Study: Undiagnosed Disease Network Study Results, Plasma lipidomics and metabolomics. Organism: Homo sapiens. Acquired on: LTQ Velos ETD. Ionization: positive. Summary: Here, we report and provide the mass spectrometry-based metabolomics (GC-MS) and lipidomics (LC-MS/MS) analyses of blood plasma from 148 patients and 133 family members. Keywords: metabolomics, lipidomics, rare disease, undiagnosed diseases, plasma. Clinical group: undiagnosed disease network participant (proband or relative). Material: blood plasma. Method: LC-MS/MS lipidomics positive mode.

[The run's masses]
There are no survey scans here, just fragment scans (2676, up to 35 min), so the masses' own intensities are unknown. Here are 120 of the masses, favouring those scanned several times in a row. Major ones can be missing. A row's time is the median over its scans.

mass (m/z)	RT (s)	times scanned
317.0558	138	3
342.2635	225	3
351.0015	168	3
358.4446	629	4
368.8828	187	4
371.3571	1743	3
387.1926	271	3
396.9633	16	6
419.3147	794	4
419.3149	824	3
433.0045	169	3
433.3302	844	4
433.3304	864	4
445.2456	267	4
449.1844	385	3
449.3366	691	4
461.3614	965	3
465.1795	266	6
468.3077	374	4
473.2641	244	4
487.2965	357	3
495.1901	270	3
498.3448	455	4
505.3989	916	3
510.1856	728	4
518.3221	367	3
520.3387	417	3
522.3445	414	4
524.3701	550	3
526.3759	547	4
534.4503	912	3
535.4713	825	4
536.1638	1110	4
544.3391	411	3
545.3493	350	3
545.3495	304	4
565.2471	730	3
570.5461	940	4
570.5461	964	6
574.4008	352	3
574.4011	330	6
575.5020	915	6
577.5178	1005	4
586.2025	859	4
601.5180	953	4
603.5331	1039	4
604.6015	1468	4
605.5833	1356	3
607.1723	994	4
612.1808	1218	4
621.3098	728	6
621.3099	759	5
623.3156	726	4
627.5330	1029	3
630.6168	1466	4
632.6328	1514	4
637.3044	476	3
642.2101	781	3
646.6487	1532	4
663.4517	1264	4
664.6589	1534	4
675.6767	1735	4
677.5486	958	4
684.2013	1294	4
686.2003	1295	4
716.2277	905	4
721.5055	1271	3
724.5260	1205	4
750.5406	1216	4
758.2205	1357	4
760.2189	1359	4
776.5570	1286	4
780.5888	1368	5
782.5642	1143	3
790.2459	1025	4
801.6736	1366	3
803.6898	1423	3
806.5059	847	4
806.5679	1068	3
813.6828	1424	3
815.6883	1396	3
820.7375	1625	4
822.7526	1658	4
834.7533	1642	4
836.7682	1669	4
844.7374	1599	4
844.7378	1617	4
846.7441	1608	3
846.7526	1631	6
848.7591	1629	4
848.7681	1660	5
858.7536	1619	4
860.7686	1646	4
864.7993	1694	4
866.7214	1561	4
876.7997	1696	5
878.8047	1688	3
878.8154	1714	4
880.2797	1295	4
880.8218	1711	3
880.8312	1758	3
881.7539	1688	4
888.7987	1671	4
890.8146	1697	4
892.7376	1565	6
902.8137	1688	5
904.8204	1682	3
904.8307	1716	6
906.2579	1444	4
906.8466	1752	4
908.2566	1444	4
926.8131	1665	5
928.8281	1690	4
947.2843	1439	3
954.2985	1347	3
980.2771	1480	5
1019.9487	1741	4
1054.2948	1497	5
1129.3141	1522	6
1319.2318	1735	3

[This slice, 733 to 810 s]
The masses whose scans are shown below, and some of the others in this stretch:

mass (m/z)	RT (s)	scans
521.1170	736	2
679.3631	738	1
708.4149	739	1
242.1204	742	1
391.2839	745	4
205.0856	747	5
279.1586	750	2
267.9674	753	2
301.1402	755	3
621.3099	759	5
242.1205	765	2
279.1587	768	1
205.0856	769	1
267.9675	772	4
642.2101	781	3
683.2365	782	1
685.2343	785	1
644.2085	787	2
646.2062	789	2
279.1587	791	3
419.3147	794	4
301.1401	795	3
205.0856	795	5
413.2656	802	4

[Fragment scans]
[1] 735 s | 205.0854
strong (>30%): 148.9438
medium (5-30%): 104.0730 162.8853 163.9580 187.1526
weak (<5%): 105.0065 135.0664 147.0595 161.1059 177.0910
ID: Ion formula probably C12H13O3+. This scan alone may not settle the call. Some main peaks are unassigned, so the spectrum may be mixed.

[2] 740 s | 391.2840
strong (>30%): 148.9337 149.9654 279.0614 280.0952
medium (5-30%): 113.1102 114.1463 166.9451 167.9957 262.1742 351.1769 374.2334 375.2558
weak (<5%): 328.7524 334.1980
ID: Ion formula probably C24H39O4+. This scan alone may not settle the call. Some main peaks are unassigned, so the spectrum may be mixed.

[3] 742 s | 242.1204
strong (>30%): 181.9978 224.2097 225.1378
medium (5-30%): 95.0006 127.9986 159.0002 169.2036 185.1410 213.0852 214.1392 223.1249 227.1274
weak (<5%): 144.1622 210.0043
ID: Ion formula probably C12H20NO2S+. This scan alone may not settle the call. Some main peaks are unassigned, so the spectrum may be mixed.

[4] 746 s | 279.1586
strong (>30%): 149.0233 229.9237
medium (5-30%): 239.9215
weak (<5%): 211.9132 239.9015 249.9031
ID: Tentatively Dibutyl phthalate, CCCCOC(=O)c1ccccc1C(=O)OCCCC or a related isomer (C16H22O4, [M+H]+). Estimated probability 0.54.
Ranked candidates for C16H22O4 [M+H]+: Dibutyl phthalate, CCCCOC(=O)c1ccccc1C(=O)OCCCC, p=0.35; something else, p=0.65
Annotated peaks: 149.0233 C8H5O3+

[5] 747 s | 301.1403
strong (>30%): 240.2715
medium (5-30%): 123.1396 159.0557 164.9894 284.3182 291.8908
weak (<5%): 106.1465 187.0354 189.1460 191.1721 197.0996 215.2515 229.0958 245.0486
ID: Ion formula probably C16H22NaO4+. This scan alone may not settle the call. Some main peaks are unassigned, so the spectrum may be mixed.

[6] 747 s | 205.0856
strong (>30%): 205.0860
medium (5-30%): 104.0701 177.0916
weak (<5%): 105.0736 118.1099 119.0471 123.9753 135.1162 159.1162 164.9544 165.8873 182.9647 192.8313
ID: Ion formula probably C12H13O3+. This scan alone may not settle the call.

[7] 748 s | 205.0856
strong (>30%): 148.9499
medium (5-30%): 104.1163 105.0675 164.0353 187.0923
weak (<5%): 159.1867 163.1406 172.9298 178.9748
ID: Ion formula probably C12H13O3+. This scan alone may not settle the call. Some main peaks are unassigned, so the spectrum may be mixed.

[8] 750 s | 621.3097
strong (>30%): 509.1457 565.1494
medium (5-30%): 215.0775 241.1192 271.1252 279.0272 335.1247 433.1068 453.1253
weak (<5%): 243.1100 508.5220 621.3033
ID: Ion formula C33H51O7P2+; adduct and structure open. This scan alone may not settle the call. Some main peaks are unassigned, so the spectrum may be mixed.

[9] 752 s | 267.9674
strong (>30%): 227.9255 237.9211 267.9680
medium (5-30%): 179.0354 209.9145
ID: Likely inorganic or metal-containing ion. Estimated probability 0.80.

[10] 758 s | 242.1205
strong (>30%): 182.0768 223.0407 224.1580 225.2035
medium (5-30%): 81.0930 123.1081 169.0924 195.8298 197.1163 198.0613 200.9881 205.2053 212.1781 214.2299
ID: Ion formula probably C12H20NO2S+. This scan alone may not settle the call. Some main peaks are unassigned, so the spectrum may be mixed.

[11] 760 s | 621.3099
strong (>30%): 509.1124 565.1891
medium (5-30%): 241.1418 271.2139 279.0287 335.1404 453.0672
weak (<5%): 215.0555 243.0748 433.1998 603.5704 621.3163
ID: Ion formula C33H51O7P2+; adduct and structure open. This scan alone may not settle the call. Some main peaks are unassigned, so the spectrum may be mixed.

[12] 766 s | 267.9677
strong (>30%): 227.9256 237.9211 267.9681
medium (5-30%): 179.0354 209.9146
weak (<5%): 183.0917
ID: Likely inorganic or metal-containing ion. Estimated probability 0.80.

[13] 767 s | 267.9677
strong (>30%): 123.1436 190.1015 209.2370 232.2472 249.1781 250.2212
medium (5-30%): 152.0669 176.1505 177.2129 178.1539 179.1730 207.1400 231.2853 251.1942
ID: Likely inorganic or metal-containing ion. This scan alone may not settle the call. Estimated probability 0.78.

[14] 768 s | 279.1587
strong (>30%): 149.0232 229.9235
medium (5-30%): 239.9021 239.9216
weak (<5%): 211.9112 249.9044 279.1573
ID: Tentatively Dibutyl phthalate, CCCCOC(=O)c1ccccc1C(=O)OCCCC or a related isomer (C16H22O4, [M+H]+). Estimated probability 0.54.
Ranked candidates for C16H22O4 [M+H]+: Dibutyl phthalate, CCCCOC(=O)c1ccccc1C(=O)OCCCC, p=0.35; something else, p=0.65
Annotated peaks: 279.1573 C16H23O4+ precursor; 149.0232 C8H5O3+

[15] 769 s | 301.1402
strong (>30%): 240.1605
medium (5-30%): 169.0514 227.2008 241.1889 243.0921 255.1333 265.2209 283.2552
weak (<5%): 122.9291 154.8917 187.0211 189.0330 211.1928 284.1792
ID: Ion formula C16H22NaO4+; adduct and structure open. This ion alone may not settle the call. Some main peaks are unassigned, so the spectrum may be mixed.

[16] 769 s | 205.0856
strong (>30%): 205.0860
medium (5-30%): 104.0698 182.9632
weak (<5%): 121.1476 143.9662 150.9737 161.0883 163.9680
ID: Ion formula probably C12H13O3+. This scan alone may not settle the call.

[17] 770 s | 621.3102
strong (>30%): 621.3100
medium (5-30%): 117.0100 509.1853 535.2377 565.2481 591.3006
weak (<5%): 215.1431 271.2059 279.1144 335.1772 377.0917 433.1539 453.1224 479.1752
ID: Ion C33H51O7P2+, likely [M+H]+ of C33H50O7P2; structure open. This scan alone may not settle the call. Estimated probability 0.87.
Ranked candidates for C33H50O7P2 [M+H]+: CC(C)(C)c1ccc(OP2OCC3(CO2)COP(=O)(Oc2ccc(C(C)(C)C)cc2C(C)(C)C)OC3)c(C(C)(C)C)c1, p=0.29; CC(C)(C)c1ccc(OP2(=O)OCC3(CO2)COP(=O)(c2ccc(C(C)(C)C)cc2C(C)(C)C)OC3)c(C(C)(C)C)c1 (in silico), p=0.03; something else, p=0.68
Annotated peaks: 621.3100 C33H51O7P2+ precursor; 591.3006 C32H49O6P2+; 565.2481 C29H43O7P2+; 535.2377 C28H41O6P2+; 509.1853 C25H35O7P2+; 479.1752 C24H33O6P2+; 453.1224 C21H27O7P2+; 433.1539 C19H31O7P2+; 377.0917 C15H23O7P2+; 335.1772 C19H28O3P+; 279.1144 C15H20O3P+; 271.2059 C19H27O+; 215.1431 C15H19O+

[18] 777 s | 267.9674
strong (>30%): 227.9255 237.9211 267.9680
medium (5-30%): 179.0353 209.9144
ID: Likely inorganic or metal-containing ion. Estimated probability 0.80.

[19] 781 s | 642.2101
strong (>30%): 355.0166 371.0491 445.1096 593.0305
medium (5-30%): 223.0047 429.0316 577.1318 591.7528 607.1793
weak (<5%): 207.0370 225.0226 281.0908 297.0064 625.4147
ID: Likely siloxane background ion. This scan alone may not settle the call. Estimated probability 0.93.

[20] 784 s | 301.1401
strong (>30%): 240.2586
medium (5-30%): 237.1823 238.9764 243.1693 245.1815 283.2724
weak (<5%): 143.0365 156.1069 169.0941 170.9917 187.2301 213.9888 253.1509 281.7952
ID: Ion formula C16H22NaO4+; adduct and structure open. This ion alone may not settle the call. Some main peaks are unassigned, so the spectrum may be mixed.

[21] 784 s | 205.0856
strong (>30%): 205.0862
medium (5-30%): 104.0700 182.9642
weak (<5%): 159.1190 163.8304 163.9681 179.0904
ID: Ion formula probably C12H13O3+. This scan alone may not settle the call.

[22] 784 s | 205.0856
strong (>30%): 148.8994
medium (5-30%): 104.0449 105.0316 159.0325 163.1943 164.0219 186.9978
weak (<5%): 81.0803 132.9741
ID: Ion formula probably C12H13O3+. This scan alone may not settle the call. Some main peaks are unassigned, so the spectrum may be mixed.

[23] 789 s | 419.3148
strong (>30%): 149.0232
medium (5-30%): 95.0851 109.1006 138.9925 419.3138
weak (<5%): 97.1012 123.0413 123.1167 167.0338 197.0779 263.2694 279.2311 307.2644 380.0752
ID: Ion C26H43O4+, likely [M+H]+ of C26H42O4; structure open. Estimated probability 0.81. Class: Benzene and substituted derivatives.
Ranked candidates for C26H42O4 [M+H]+: Diisononyl phthalate, CC(C)CCCCCCOC(=O)c1ccccc1C(=O)OCCCCCCC(C)C, p=0.09; Octyl decyl phthalate, CCCCCCCCCCOC(=O)c1ccccc1C(=O)OCCCCCCCC, p=0.06; Dinonyl phthalate, CCCCCCCCCOC(=O)c1ccccc1C(=O)OCCCCCCCCC, p=0.05; 1-O-heptyl 2-O-(9-methyldecyl) benzene-1,2-dicarboxylate, CCCCCCCOC(=O)c1ccccc1C(=O)OCCCCCCCCC(C)C, p=0.03; something else, p=0.77
Annotated peaks: 419.3138 C26H43O4+ precursor; 167.0338 C8H7O4+; 149.0232 C8H5O3+; 109.1006 C8H13+; 95.0851 C7H11+

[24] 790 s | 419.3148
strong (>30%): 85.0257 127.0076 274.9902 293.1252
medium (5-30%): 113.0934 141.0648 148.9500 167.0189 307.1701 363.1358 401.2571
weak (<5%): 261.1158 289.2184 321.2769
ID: Ion formula probably C26H43O4+. Some main peaks are unassigned, so the spectrum may be mixed.

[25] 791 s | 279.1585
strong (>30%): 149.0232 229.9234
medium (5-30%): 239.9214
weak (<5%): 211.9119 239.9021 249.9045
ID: Tentatively Dibutyl phthalate, CCCCOC(=O)c1ccccc1C(=O)OCCCC or a related isomer (C16H22O4, [M+H]+). Estimated probability 0.54.
Ranked candidates for C16H22O4 [M+H]+: Dibutyl phthalate, CCCCOC(=O)c1ccccc1C(=O)OCCCC, p=0.35; something else, p=0.65
Annotated peaks: 149.0232 C8H5O3+

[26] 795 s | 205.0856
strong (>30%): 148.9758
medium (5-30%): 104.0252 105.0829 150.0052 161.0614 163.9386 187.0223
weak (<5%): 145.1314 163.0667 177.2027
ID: Ion formula C12H13O3+; adduct and structure open. This scan alone may not settle the call. Some main peaks are unassigned, so the spectrum may be mixed.

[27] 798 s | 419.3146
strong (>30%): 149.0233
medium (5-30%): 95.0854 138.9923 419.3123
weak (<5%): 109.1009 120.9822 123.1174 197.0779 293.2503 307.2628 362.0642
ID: Ion C26H43O4+, likely [M+H]+ of C26H42O4; structure open. Estimated probability 0.88.
Ranked candidates for C26H42O4 [M+H]+: Diisononyl phthalate, CC(C)CCCCCCOC(=O)c1ccccc1C(=O)OCCCCCCC(C)C, p=0.11; Octyl decyl phthalate, CCCCCCCCCCOC(=O)c1ccccc1C(=O)OCCCCCCCC, p=0.06; Dinonyl phthalate, CCCCCCCCCOC(=O)c1ccccc1C(=O)OCCCCCCCCC, p=0.06; 1-O-dodecyl 2-O-(4-methylpentyl) benzene-1,2-dicarboxylate, CCCCCCCCCCCCOC(=O)c1ccccc1C(=O)OCCCC(C)C, p=0.04; 1-O-heptyl 2-O-(9-methyldecyl) benzene-1,2-dicarboxylate, CCCCCCCOC(=O)c1ccccc1C(=O)OCCCCCCCCC(C)C, p=0.04; something else, p=0.69
Annotated peaks: 419.3123 C26H43O4+ precursor; 149.0233 C8H5O3+; 95.0854 C7H11+

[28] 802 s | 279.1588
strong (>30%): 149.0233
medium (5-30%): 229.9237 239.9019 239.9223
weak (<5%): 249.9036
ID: Tentatively Dibutyl phthalate, CCCCOC(=O)c1ccccc1C(=O)OCCCC or a related isomer (C16H22O4, [M+H]+). Estimated probability 0.54.
Ranked candidates for C16H22O4 [M+H]+: Dibutyl phthalate, CCCCOC(=O)c1ccccc1C(=O)OCCCC, p=0.35; something else, p=0.65
Annotated peaks: 149.0233 C8H5O3+

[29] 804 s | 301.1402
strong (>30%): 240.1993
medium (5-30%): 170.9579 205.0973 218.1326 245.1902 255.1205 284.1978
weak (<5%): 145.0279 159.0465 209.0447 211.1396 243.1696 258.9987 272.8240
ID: Ion formula C16H22NaO4+; adduct and structure open. This ion alone may not settle the call. Some main peaks are unassigned, so the spectrum may be mixed.

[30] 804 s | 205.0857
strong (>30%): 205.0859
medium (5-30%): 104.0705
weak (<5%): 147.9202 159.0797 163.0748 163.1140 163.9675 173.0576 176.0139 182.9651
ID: Ion formula probably C12H13O3+.

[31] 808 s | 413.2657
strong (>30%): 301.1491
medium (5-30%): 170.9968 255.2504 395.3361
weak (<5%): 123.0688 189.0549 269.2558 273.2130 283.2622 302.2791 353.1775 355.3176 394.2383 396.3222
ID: Ion formula probably C24H38NaO4+. This scan alone may not settle the call. Some main peaks are unassigned, so the spectrum may be mixed.

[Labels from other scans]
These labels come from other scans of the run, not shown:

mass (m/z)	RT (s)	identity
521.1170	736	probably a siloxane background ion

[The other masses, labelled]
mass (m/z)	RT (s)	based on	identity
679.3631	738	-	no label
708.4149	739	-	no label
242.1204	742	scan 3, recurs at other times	tentatively C12H20NO2S+ (the spectrum may be mixed) (perhaps background, or a peak's tail)
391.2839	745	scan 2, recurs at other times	tentatively C24H39O4+ (the spectrum may be mixed) (perhaps background, or a peak's tail)
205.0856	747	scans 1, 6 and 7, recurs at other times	tentatively C12H13O3+ (the spectrum may be mixed) (perhaps background, or a peak's tail)
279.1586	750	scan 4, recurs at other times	tentatively Dibutyl phthalate or an isomer, C16H22O4 [M+H]+, usually a lab contaminant (perhaps background, or a peak's tail)
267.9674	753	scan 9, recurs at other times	probably an inorganic or metal-containing ion (perhaps background, or a peak's tail)
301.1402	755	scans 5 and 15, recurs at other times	tentatively C16H22NaO4+ (the spectrum may be mixed) (perhaps background, or a peak's tail)
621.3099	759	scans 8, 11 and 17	probably C33H50O7P2 [M+H]+
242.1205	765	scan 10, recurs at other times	tentatively C12H20NO2S+ (the spectrum may be mixed) (perhaps background, or a peak's tail)
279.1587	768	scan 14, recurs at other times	tentatively Dibutyl phthalate or an isomer, C16H22O4 [M+H]+, usually a lab contaminant (perhaps background, or a peak's tail)
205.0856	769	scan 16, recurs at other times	tentatively C12H13O3+ (perhaps background, or a peak's tail)
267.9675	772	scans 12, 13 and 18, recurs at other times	probably an inorganic or metal-containing ion (perhaps background, or a peak's tail)
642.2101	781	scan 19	probably a siloxane background ion
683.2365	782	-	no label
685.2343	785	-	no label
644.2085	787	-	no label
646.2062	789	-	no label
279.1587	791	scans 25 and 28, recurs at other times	tentatively Dibutyl phthalate or an isomer, C16H22O4 [M+H]+, usually a lab contaminant (perhaps background, or a peak's tail)
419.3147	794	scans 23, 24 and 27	probably C26H42O4 [M+H]+
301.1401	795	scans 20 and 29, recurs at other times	probably C16H22NaO4+ (the spectrum may be mixed) (perhaps background, or a peak's tail)
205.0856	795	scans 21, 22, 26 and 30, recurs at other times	tentatively C12H13O3+ (perhaps background, or a peak's tail)
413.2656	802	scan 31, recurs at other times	tentatively C24H38NaO4+ (the spectrum may be mixed) (perhaps background, or a peak's tail)